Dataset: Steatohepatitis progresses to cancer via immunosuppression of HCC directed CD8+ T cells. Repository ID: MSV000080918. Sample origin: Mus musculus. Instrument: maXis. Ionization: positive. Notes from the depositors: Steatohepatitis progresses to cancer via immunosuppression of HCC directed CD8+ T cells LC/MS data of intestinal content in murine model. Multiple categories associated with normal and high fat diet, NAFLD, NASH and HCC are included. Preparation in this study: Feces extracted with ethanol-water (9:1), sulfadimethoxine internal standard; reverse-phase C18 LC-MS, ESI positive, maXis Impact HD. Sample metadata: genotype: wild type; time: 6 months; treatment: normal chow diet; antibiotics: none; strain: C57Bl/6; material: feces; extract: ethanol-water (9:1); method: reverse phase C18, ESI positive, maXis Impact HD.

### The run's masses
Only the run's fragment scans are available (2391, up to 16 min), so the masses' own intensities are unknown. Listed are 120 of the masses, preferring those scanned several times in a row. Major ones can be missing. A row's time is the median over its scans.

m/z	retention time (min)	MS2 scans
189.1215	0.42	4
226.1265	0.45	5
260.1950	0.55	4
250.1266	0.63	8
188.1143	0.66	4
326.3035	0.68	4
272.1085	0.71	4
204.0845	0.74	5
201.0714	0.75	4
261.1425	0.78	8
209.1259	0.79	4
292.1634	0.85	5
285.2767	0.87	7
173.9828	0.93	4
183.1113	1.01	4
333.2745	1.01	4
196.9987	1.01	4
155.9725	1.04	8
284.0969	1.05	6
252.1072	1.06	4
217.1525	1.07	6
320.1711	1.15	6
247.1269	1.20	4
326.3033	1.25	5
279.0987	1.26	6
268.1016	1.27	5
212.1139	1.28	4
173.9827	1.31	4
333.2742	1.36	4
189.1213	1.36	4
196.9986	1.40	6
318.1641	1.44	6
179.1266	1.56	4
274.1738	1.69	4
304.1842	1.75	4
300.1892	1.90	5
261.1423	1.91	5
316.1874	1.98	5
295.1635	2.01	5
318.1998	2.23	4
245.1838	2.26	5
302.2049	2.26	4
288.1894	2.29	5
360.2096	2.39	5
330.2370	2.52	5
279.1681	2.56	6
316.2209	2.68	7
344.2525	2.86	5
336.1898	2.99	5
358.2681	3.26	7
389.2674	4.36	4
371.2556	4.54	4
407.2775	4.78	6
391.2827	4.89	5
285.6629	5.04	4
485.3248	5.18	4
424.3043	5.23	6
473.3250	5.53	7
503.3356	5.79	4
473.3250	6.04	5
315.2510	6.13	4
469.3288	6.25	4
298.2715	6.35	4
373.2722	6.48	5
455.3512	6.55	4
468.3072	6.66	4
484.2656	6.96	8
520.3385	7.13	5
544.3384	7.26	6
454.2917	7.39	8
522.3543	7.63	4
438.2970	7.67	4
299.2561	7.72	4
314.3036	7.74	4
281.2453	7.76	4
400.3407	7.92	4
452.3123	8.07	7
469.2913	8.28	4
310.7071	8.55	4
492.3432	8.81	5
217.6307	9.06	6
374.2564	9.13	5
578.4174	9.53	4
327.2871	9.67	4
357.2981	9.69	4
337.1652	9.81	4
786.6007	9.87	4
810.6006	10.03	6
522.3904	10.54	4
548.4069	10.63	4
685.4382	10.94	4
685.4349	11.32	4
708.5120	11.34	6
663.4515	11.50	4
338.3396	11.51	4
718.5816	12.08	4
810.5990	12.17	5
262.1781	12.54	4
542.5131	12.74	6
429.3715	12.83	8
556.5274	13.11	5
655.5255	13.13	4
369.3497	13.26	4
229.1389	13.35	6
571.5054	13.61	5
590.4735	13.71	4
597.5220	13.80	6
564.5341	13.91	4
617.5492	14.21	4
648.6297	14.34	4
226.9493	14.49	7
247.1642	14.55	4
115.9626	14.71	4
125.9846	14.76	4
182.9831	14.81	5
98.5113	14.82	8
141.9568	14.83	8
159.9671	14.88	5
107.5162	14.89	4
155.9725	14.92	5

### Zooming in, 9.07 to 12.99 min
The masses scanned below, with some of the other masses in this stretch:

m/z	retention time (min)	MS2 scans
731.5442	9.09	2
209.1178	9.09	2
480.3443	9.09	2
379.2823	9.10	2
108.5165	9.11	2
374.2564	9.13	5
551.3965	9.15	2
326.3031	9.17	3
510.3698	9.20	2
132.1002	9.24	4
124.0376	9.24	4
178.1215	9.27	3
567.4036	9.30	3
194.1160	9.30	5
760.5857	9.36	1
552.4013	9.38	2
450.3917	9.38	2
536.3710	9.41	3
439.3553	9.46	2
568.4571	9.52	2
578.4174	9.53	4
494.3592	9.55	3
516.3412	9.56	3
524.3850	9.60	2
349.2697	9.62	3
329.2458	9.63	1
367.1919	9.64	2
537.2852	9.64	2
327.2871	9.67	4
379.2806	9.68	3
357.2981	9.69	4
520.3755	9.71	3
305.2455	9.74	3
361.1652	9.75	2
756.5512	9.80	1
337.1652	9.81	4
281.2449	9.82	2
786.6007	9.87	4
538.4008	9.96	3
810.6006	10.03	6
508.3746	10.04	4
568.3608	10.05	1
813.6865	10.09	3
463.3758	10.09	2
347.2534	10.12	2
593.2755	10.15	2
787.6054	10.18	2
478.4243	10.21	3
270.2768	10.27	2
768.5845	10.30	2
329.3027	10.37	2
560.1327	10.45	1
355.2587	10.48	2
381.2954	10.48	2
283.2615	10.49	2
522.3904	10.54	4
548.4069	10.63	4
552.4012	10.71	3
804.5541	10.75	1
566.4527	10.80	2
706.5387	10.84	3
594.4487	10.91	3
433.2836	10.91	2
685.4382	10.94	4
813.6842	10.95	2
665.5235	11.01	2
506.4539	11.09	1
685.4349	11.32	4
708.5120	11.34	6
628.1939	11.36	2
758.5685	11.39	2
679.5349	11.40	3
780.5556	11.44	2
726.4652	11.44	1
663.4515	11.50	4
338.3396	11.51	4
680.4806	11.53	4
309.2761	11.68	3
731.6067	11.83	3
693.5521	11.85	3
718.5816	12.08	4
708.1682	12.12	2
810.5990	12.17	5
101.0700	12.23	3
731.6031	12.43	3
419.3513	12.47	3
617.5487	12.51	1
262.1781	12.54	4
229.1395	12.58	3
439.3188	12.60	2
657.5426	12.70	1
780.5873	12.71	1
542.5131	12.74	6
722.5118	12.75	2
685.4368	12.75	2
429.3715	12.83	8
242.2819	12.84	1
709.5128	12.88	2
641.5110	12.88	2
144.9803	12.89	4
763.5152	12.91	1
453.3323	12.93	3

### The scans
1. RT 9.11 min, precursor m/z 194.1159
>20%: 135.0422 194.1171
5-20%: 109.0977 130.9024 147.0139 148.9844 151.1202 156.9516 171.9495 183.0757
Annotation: Best ion formula, uncertain: C11H16NO2+. A better scan would help confirm this.

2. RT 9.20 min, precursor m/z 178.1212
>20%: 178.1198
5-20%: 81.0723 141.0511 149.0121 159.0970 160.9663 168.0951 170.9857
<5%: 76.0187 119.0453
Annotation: The ion is C11H16NO+. A better scan would help confirm this.

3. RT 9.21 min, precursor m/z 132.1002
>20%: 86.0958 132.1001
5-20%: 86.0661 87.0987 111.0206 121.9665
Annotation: Ion C6H14NO2+, likely [M+H]+ of C6H13NO2; structure open. Estimated probability 0.81. Class: Carboxylic acids and derivatives.
Peaks: 86.0958 = C5H12N+ (CH2O2 lost); 132.1001 = C6H14NO2+ precursor
Ranked candidates for C6H13NO2 [M+H]+: Isoleucine, CCC(C)C(N)C(=O)O: 16%; Leucine, CC(C)CC(N)C(=O)O: 5%; something else: 79%

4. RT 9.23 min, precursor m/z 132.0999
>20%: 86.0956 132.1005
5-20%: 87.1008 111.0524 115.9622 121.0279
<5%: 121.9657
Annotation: Ion C6H14NO2+, likely [M+H]+ of C6H13NO2; structure open. Estimated probability 0.92. Class: Carboxylic acids and derivatives. A better scan would help confirm this.
Peaks: 86.0956 = C5H12N+ (CH2O2 lost); 132.1005 = C6H14NO2+ precursor
Ranked candidates for C6H13NO2 [M+H]+: Leucine, CC(C)CC(N)C(=O)O: 47%; Isoleucine, CCC(C)C(N)C(=O)O: 6%; something else: 47%

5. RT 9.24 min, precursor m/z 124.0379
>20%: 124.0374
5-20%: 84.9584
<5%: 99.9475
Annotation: Best ion formula, uncertain: C6H6NO2+.

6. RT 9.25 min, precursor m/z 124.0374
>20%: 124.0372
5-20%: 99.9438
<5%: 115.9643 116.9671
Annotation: Best ion formula, uncertain: C6H6NO2+. A better scan would help confirm this.

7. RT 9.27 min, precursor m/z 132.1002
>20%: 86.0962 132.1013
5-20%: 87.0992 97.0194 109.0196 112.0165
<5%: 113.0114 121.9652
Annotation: [M+H]+ of C6H13NO2; a weak lead is Leucine, CC(C)CC(N)C(=O)O or something close to it. Estimated probability 0.59. Class: Carboxylic acids and derivatives. A better scan would help confirm this.
Peaks: 86.0962 = C5H12N+ (CH2O2 lost); 132.1013 = C6H14NO2+ precursor

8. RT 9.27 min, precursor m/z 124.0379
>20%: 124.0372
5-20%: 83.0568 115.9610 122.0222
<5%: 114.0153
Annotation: The ion is C6H6NO2+. A better scan would help confirm this.

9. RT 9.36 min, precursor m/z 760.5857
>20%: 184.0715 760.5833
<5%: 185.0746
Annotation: Ion C42H83NO8P+, likely [M+H]+ of C42H82NO8P; structure open. Estimated probability 0.98. Class: Glycerophospholipids.
Peaks: 184.0715 = C5H15NO4P+; 760.5833 = C42H83NO8P+ precursor

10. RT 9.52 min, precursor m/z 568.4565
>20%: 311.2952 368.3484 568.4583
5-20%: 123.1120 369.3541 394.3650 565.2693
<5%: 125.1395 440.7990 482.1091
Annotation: Ion C33H62NO6+, likely [M+H]+ of C33H61NO6; structure open. A better scan would help confirm this. Estimated probability 0.82.
Peaks: 311.2952 = C20H39O2+; 368.3484 = C23H46NO2+; 394.3650 = C25H48NO2+; 568.4583 = C33H62NO6+ precursor
Ranked candidates for C33H61NO6 [M+H]+: CCCCCCCCCCCCCCCCCC(=O)OCCN1C(C)(C)CC(OC(=O)CCC(=O)O)CC1(C)C (in silico): 18%; something else: 82%

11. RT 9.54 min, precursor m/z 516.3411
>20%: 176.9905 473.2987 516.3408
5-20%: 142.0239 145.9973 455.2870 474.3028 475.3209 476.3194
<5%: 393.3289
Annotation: Tentatively the lipid LPE O-20:1 (C25H52NO6P, [M+Na]+). This ion alone may not settle the call. Estimated probability 0.59.
Peaks: 176.9905 = C3H7NaO5P+; 393.3289 = C23H46NaO3+; 455.2870 = C23H45NaO5P+ (C2H7NO lost); 473.2987 = C23H47NaO6P+ (C2H5N lost)

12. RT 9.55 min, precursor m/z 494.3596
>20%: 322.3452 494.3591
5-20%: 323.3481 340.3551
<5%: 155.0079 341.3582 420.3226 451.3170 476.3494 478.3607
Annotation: Appears at about the same time as scan 11, and the two masses fit one molecule, C25H52NO6P, as [M+Na]+ there and [M+H]+ here. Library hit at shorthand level: LPE O-20:1 | C25H52NO6P | [M+H]+. The chain is known only by its carbons and double bonds. (ether lysophosphatidylethanolamine).
Peaks: 155.0079 = C3H8O5P+; 322.3452 = C22H44N+; 340.3551 = C22H46NO+; 420.3226 = C22H47NO4P+ (C3H6O2 lost); 476.3494 = C25H51NO5P+ (H2O lost); 494.3591 = C25H53NO6P+ precursor

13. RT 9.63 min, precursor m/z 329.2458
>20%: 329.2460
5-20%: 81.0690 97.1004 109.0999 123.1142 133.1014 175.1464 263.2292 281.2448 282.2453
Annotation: The ion is C22H33O2+. Estimated probability 0.90.
Peaks: 81.0690 = C6H9+; 97.1004 = C7H13+; 109.0999 = C8H13+; 123.1142 = C9H15+; 133.1014 = C10H13+; 175.1464 = C13H19+; 329.2460 = C22H33O2+ precursor

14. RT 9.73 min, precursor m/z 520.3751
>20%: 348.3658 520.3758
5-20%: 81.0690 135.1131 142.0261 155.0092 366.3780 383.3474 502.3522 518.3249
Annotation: Best ion formula, uncertain: C27H55NO6P+. A better scan would help confirm this.

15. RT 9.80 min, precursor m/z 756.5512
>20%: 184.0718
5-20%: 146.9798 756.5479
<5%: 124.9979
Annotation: Ion C42H79NO8P+, likely [M+H]+ of C42H78NO8P; structure open. Estimated probability 0.97. Class: Glycerophospholipids.
Peaks: 124.9979 = C2H6O4P+; 184.0718 = C5H15NO4P+; 756.5479 = C42H79NO8P+ precursor

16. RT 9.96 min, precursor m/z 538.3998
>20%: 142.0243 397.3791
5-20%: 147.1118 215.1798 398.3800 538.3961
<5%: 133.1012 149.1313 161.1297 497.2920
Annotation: Ion C31H57NO4P+, likely [M+H]+ of C31H56NO4P; structure open. Estimated probability 0.73. Class: Steroids and steroid derivatives.
Peaks: 133.1012 = C10H13+; 142.0243 = C2H9NO4P+; 149.1313 = C11H17+; 215.1798 = C16H23+; 397.3791 = C29H49+; 538.3961 = C31H57NO4P+ precursor

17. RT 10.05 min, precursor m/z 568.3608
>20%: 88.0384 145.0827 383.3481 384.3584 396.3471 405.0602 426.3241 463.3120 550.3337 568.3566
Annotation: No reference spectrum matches. Formula: undetermined. By mass alone: 88.0384 C3H6NO2+.

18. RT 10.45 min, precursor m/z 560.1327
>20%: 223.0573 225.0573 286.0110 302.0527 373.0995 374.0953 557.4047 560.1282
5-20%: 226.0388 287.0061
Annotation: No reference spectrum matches. Tentative formulas, best first: C33H22NO8+ 0.10.

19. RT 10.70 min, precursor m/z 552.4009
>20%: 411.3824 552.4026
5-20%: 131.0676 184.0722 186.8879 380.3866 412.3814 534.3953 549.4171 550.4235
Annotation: Best ion formula, uncertain: C28H59NO7P+. Estimated probability 0.75. Class: Glycerophospholipids.
Peaks: 131.0676 = C6H11O3+; 380.3866 = C25H50NO+; 411.3824 = C26H51O3+; 552.4026 = C28H59NO7P+ precursor

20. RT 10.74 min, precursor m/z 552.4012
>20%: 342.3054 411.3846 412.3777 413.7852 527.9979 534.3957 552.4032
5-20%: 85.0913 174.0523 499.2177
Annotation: [M+H]+ of LPE 23:0, C28H58NO7P (rule-based lipid annotation). Branching and the place of the chain on the backbone are not determined.
Peaks: 411.3846 = C26H51O3+; 412.3777 = C25H50NO3+; 552.4032 = C28H59NO7P+ precursor

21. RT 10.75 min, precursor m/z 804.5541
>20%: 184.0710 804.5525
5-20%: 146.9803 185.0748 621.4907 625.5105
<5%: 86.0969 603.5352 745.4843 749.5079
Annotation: Likely the lipid PC 38:7 (C46H78NO8P, [M+H]+). Estimated probability 0.90.
Peaks: 86.0969 = C5H12N+; 184.0710 = C5H15NO4P+; 603.5352 = C39H71O4+; 749.5079 = C43H74O8P+ (C3H5N lost); 804.5525 = C46H79NO8P+ precursor

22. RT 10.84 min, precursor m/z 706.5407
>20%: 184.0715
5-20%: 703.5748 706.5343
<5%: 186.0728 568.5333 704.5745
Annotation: Ion C38H77NO8P+, likely [M+H]+ of C38H76NO8P; structure open. Estimated probability 0.96. Class: Glycerophospholipids.
Peaks: 184.0715 = C5H15NO4P+; 706.5343 = C38H77NO8P+ precursor

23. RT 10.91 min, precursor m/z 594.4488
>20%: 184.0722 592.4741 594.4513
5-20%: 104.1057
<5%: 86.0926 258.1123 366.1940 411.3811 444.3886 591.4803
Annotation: LPC 23:0, C31H64NO7P, [M+H]+; lysophosphatidylcholine by its class-specific fragments. Branching and the place of the chain on the backbone are not determined.
Peaks: 104.1057 = C5H14NO+; 411.3811 = C26H51O3+; 594.4513 = C31H65NO7P+ precursor

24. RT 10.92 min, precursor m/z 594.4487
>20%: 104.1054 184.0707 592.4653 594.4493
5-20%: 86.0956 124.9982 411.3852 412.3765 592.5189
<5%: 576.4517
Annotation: Fragments are those of a lysophosphatidylcholine. Mass fits LPC 23:0, C31H64NO7P, as [M+H]+.
Peaks: 86.0956 = C5H12N+; 104.1054 = C5H14NO+; 124.9982 = C2H6O4P+; 184.0707 = C5H15NO4P+; 412.3765 = C25H50NO3+; 594.4493 = C31H65NO7P+ precursor

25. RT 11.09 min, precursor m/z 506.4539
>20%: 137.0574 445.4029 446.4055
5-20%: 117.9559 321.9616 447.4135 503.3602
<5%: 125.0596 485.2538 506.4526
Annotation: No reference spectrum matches. Tentative formulas, best first: C32H60NO3+ 0.58. Under C32H60NO3+: peaks explained: 447.4135 C30H55O2+, 445.4029 C30H53O2+, 137.0574 C8H9O2+, 125.0596 C7H9O2+.

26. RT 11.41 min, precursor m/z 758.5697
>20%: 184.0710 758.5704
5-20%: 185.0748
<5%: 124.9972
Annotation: Lipid: PC 34:2 (C42H80NO8P, [M+H]+). Only the total of carbons and double bonds is known.
Peaks: 124.9972 = C2H6O4P+; 184.0710 = C5H15NO4P+; 758.5704 = C42H81NO8P+ precursor

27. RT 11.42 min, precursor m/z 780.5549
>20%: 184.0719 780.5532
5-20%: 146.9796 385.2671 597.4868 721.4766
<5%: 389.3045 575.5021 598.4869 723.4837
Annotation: Comes out with scan 26, and the two masses fit one molecule, C42H80NO8P, as [M+H]+ there and [M+Na]+ here. So this ion is probably C42H80NNaO8P+.
Peaks: 146.9796 = C2H5NaO4P+; 721.4766 = C39H71NaO8P+ (C3H9N lost); 780.5532 = C42H80NNaO8P+ precursor

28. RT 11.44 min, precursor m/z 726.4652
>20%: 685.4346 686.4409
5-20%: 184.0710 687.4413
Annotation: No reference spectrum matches. Tentative formulas, best first: C39H69NO9P+ 0.16.

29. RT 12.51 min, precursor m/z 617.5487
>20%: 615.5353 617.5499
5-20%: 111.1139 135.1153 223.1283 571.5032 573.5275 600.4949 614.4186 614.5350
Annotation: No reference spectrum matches. Formula: undetermined. Mass differences fit C2H6O to 571.5032.

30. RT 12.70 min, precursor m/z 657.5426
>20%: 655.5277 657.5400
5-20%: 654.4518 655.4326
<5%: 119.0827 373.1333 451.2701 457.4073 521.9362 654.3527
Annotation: Best ion formula, uncertain: C40H74NaO5+. A better scan would help confirm this.

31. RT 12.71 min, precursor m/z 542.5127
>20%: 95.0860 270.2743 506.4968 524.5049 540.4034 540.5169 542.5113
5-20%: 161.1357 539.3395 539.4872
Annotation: Best ion formula, uncertain: C33H68NO4+.

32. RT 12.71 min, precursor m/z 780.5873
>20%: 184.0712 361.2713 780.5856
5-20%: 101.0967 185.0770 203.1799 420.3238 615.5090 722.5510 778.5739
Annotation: Best ion formula, uncertain: C45H83NO7P+. Estimated probability 0.75. Class: Glycerophospholipids.
Peaks: 101.0967 = C6H13O+; 184.0712 = C5H15NO4P+; 203.1799 = C15H23+; 361.2713 = C23H37O3+; 722.5510 = C42H77NO6P+ (C3H6O lost); 780.5856 = C45H83NO7P+ precursor

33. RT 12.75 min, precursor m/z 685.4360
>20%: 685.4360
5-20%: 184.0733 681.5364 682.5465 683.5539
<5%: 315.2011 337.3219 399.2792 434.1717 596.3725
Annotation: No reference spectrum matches. Formula: undetermined.

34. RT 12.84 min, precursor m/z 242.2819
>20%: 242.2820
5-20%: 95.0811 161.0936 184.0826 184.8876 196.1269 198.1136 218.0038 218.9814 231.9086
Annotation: Best ion formula, uncertain: C16H36N+. A better scan would help confirm this.

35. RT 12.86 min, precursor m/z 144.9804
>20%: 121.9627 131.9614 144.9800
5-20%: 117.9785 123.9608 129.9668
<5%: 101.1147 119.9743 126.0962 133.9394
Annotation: Reads as inorganic or metal-containing ion. Estimated probability 0.80.

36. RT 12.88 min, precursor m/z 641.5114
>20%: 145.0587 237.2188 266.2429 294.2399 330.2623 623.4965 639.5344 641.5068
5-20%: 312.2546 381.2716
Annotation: Ion C36H69N2O7+, likely [M+H]+ of C36H68N2O7; structure open. Estimated probability 0.87. Class: Carboxylic acids and derivatives. A better scan would help confirm this.
Peaks: 145.0587 = C5H9N2O3+; 237.2188 = C16H29O+; 266.2429 = C17H32NO+; 294.2399 = C18H32NO2+; 330.2623 = C18H36NO4+; 381.2716 = C21H37N2O4+; 623.4965 = C36H67N2O6+ (H2O lost); 641.5068 = C36H69N2O7+ precursor
Ranked candidates for C36H68N2O7 [M+H]+: NAGlySer 15:0/16:0, CCCCCCCCCCCCCCC(=O)OC(CCCCCCCC)CCCCCCC(=O)NCC(=O)NC(CO)C(=O)O: 23%; Topostin D (D640), CCCCCCCCCCCCCC(CC(=O)NCC(=O)NC(CO)C(=O)O)OC(=O)CCCCCCCCCCCC(C)C: 13%; CC(C)CCCCCCCCCCCC(=O)OC(CCCCCCCCCCC(C)C)CC(=O)NCC(=O)NC(CO)C(=O)O: 7%; something else: 57%

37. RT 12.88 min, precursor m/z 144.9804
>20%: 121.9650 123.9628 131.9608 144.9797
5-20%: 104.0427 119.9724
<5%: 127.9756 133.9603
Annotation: Reads as inorganic or metal-containing ion. A better scan would help confirm this. Estimated probability 0.78.

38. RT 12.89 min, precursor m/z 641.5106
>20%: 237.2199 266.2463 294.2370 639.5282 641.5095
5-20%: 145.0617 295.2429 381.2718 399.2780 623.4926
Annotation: Best ion formula, uncertain: C36H69N2O7+. Estimated probability 0.75. Class: Carboxylic acids and derivatives.
Peaks: 237.2199 = C16H29O+; 266.2463 = C17H32NO+; 294.2370 = C18H32NO2+; 381.2718 = C21H37N2O4+; 399.2780 = C21H39N2O5+; 623.4926 = C36H67N2O6+ (H2O lost); 641.5095 = C36H69N2O7+ precursor

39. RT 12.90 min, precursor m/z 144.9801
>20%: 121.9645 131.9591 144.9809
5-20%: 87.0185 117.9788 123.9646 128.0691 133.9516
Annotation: Reads as inorganic or metal-containing ion. A better scan would help confirm this. Estimated probability 0.78.

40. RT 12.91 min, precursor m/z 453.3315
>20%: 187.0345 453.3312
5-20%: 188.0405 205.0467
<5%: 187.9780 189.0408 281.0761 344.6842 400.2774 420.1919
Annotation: Best ion formula, uncertain: C30H45O3+. A better scan would help confirm this.

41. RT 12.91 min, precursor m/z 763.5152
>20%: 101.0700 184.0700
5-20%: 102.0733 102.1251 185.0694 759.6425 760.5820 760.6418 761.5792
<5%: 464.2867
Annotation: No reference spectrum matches. Formula: undetermined. By mass alone: 102.1251 C6H16N+, 101.0700 C4H9N2O+.

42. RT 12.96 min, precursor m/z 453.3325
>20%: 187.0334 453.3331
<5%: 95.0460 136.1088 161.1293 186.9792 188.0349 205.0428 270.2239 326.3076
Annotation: Best ion formula, uncertain: C30H45O3+. A better scan would help confirm this.

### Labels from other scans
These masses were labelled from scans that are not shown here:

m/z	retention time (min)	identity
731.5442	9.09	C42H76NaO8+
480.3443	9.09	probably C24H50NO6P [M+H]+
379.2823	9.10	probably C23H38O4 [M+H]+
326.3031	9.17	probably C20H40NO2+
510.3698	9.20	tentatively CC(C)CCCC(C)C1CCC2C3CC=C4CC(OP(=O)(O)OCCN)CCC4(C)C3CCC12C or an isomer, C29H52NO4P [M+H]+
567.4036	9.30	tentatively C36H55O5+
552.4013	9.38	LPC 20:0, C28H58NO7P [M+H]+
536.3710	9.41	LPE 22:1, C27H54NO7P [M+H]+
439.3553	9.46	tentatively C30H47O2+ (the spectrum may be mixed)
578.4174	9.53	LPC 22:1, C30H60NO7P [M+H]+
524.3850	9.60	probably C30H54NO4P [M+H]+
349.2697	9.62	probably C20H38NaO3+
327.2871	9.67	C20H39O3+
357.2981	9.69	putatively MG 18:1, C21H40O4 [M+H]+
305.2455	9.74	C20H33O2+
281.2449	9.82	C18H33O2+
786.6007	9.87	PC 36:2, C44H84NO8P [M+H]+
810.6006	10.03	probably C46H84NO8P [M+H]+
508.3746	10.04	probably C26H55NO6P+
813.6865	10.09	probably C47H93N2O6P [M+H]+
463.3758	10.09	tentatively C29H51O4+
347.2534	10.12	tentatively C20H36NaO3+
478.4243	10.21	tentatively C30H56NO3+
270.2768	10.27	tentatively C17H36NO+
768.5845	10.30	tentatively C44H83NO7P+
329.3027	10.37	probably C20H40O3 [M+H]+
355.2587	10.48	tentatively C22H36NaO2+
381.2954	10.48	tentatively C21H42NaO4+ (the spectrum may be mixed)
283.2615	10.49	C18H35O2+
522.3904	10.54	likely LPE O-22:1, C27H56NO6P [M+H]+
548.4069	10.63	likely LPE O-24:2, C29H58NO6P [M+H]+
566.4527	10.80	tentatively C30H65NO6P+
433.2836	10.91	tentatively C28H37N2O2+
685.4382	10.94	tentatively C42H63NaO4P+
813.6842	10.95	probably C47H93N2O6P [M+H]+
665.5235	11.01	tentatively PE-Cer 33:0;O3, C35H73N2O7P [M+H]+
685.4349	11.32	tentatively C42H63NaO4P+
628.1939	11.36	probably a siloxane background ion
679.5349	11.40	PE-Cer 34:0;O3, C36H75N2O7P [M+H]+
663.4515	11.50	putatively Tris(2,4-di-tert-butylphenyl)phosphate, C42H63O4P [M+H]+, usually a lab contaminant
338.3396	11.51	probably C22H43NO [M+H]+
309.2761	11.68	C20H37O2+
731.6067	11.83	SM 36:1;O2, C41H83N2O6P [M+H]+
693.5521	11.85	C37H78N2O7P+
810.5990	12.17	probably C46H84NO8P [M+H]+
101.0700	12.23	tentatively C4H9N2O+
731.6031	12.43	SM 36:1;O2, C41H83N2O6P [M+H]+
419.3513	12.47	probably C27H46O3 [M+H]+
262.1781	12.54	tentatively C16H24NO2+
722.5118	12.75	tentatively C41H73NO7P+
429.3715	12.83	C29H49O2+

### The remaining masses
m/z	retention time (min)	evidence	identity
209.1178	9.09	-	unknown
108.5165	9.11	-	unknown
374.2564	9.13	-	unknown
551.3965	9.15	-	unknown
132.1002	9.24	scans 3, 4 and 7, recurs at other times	tentatively Leucine or an isomer, C6H13NO2 [M+H]+ (perhaps background, or a peak's tail)
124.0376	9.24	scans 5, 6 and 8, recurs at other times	tentatively C6H6NO2+ (perhaps background, or a peak's tail)
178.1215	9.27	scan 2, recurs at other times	probably C11H16NO+ (perhaps background, or a peak's tail)
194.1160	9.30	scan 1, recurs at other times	tentatively C11H16NO2+ (perhaps background, or a peak's tail)
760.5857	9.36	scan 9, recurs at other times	probably C42H82NO8P [M+H]+ (perhaps background, or a peak's tail)
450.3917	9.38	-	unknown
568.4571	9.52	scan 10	probably C33H61NO6 [M+H]+
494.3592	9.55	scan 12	putatively LPE O-20:1, C25H52NO6P [M+H]+
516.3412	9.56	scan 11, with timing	probably [M+Na]+ of the molecule that gives 494.3592 (putatively LPE O-20:1)
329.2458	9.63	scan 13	C22H33O2+
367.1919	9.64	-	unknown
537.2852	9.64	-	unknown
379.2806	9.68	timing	probably [M+Na]+ of the molecule that gives 357.2981 (putatively MG 18:1)
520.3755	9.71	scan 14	tentatively C27H55NO6P+
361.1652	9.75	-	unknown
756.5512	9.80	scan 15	probably C42H78NO8P [M+H]+
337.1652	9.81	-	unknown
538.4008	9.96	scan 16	probably C31H56NO4P [M+H]+
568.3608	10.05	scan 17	unknown
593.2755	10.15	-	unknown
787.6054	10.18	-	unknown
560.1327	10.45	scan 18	unknown
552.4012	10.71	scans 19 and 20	LPE 23:0, C28H58NO7P [M+H]+
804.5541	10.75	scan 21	likely PC 38:7, C46H78NO8P [M+H]+
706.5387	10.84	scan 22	probably C38H76NO8P [M+H]+
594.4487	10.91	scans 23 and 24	LPC 23:0, C31H64NO7P [M+H]+
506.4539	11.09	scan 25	unknown
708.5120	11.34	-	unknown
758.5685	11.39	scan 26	PC 34:2, C42H80NO8P [M+H]+
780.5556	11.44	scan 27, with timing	probably [M+Na]+ of the molecule that gives 758.5685 (PC 34:2)
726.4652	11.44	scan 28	unknown
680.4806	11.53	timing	probably [M+NH4]+ of the molecule that gives 663.4515 (putatively Tris(2,4-di-tert-butylphenyl)phosphate), usually a lab contaminant
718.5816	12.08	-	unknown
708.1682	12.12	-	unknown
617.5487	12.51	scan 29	unknown
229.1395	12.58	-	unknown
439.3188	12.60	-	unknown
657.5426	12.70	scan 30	tentatively C40H74NaO5+
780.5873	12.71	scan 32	tentatively C45H83NO7P+
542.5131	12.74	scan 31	tentatively C33H68NO4+
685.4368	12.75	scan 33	unknown
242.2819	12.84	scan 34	tentatively C16H36N+
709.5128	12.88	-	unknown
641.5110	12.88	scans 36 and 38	probably C36H68N2O7 [M+H]+
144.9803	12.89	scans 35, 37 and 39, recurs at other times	probably an inorganic or metal-containing ion (perhaps background, or a peak's tail)
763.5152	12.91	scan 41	unknown
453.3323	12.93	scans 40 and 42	tentatively C30H45O3+

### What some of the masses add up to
- At 9.55 min, 2 masses probably come from one molecule, putatively LPE O-20:1 (C25H52NO6P): 494.3592 [M+H]+ and 516.3412 [M+Na]+.
- At 9.69 min, 2 masses probably come from one molecule, putatively MG 18:1 (C21H40O4): 357.2981 [M+H]+ and 379.2806 [M+Na]+.
- At 11.39 min, 2 masses probably come from one molecule, PC 34:2 (C42H80NO8P): 758.5685 [M+H]+ and 780.5556 [M+Na]+.
- At 11.50 min, 2 masses probably come from one molecule, putatively Tris(2,4-di-tert-butylphenyl)phosphate (C42H63O4P), usually a lab contaminant: 663.4515 [M+H]+ and 680.4806 [M+NH4]+.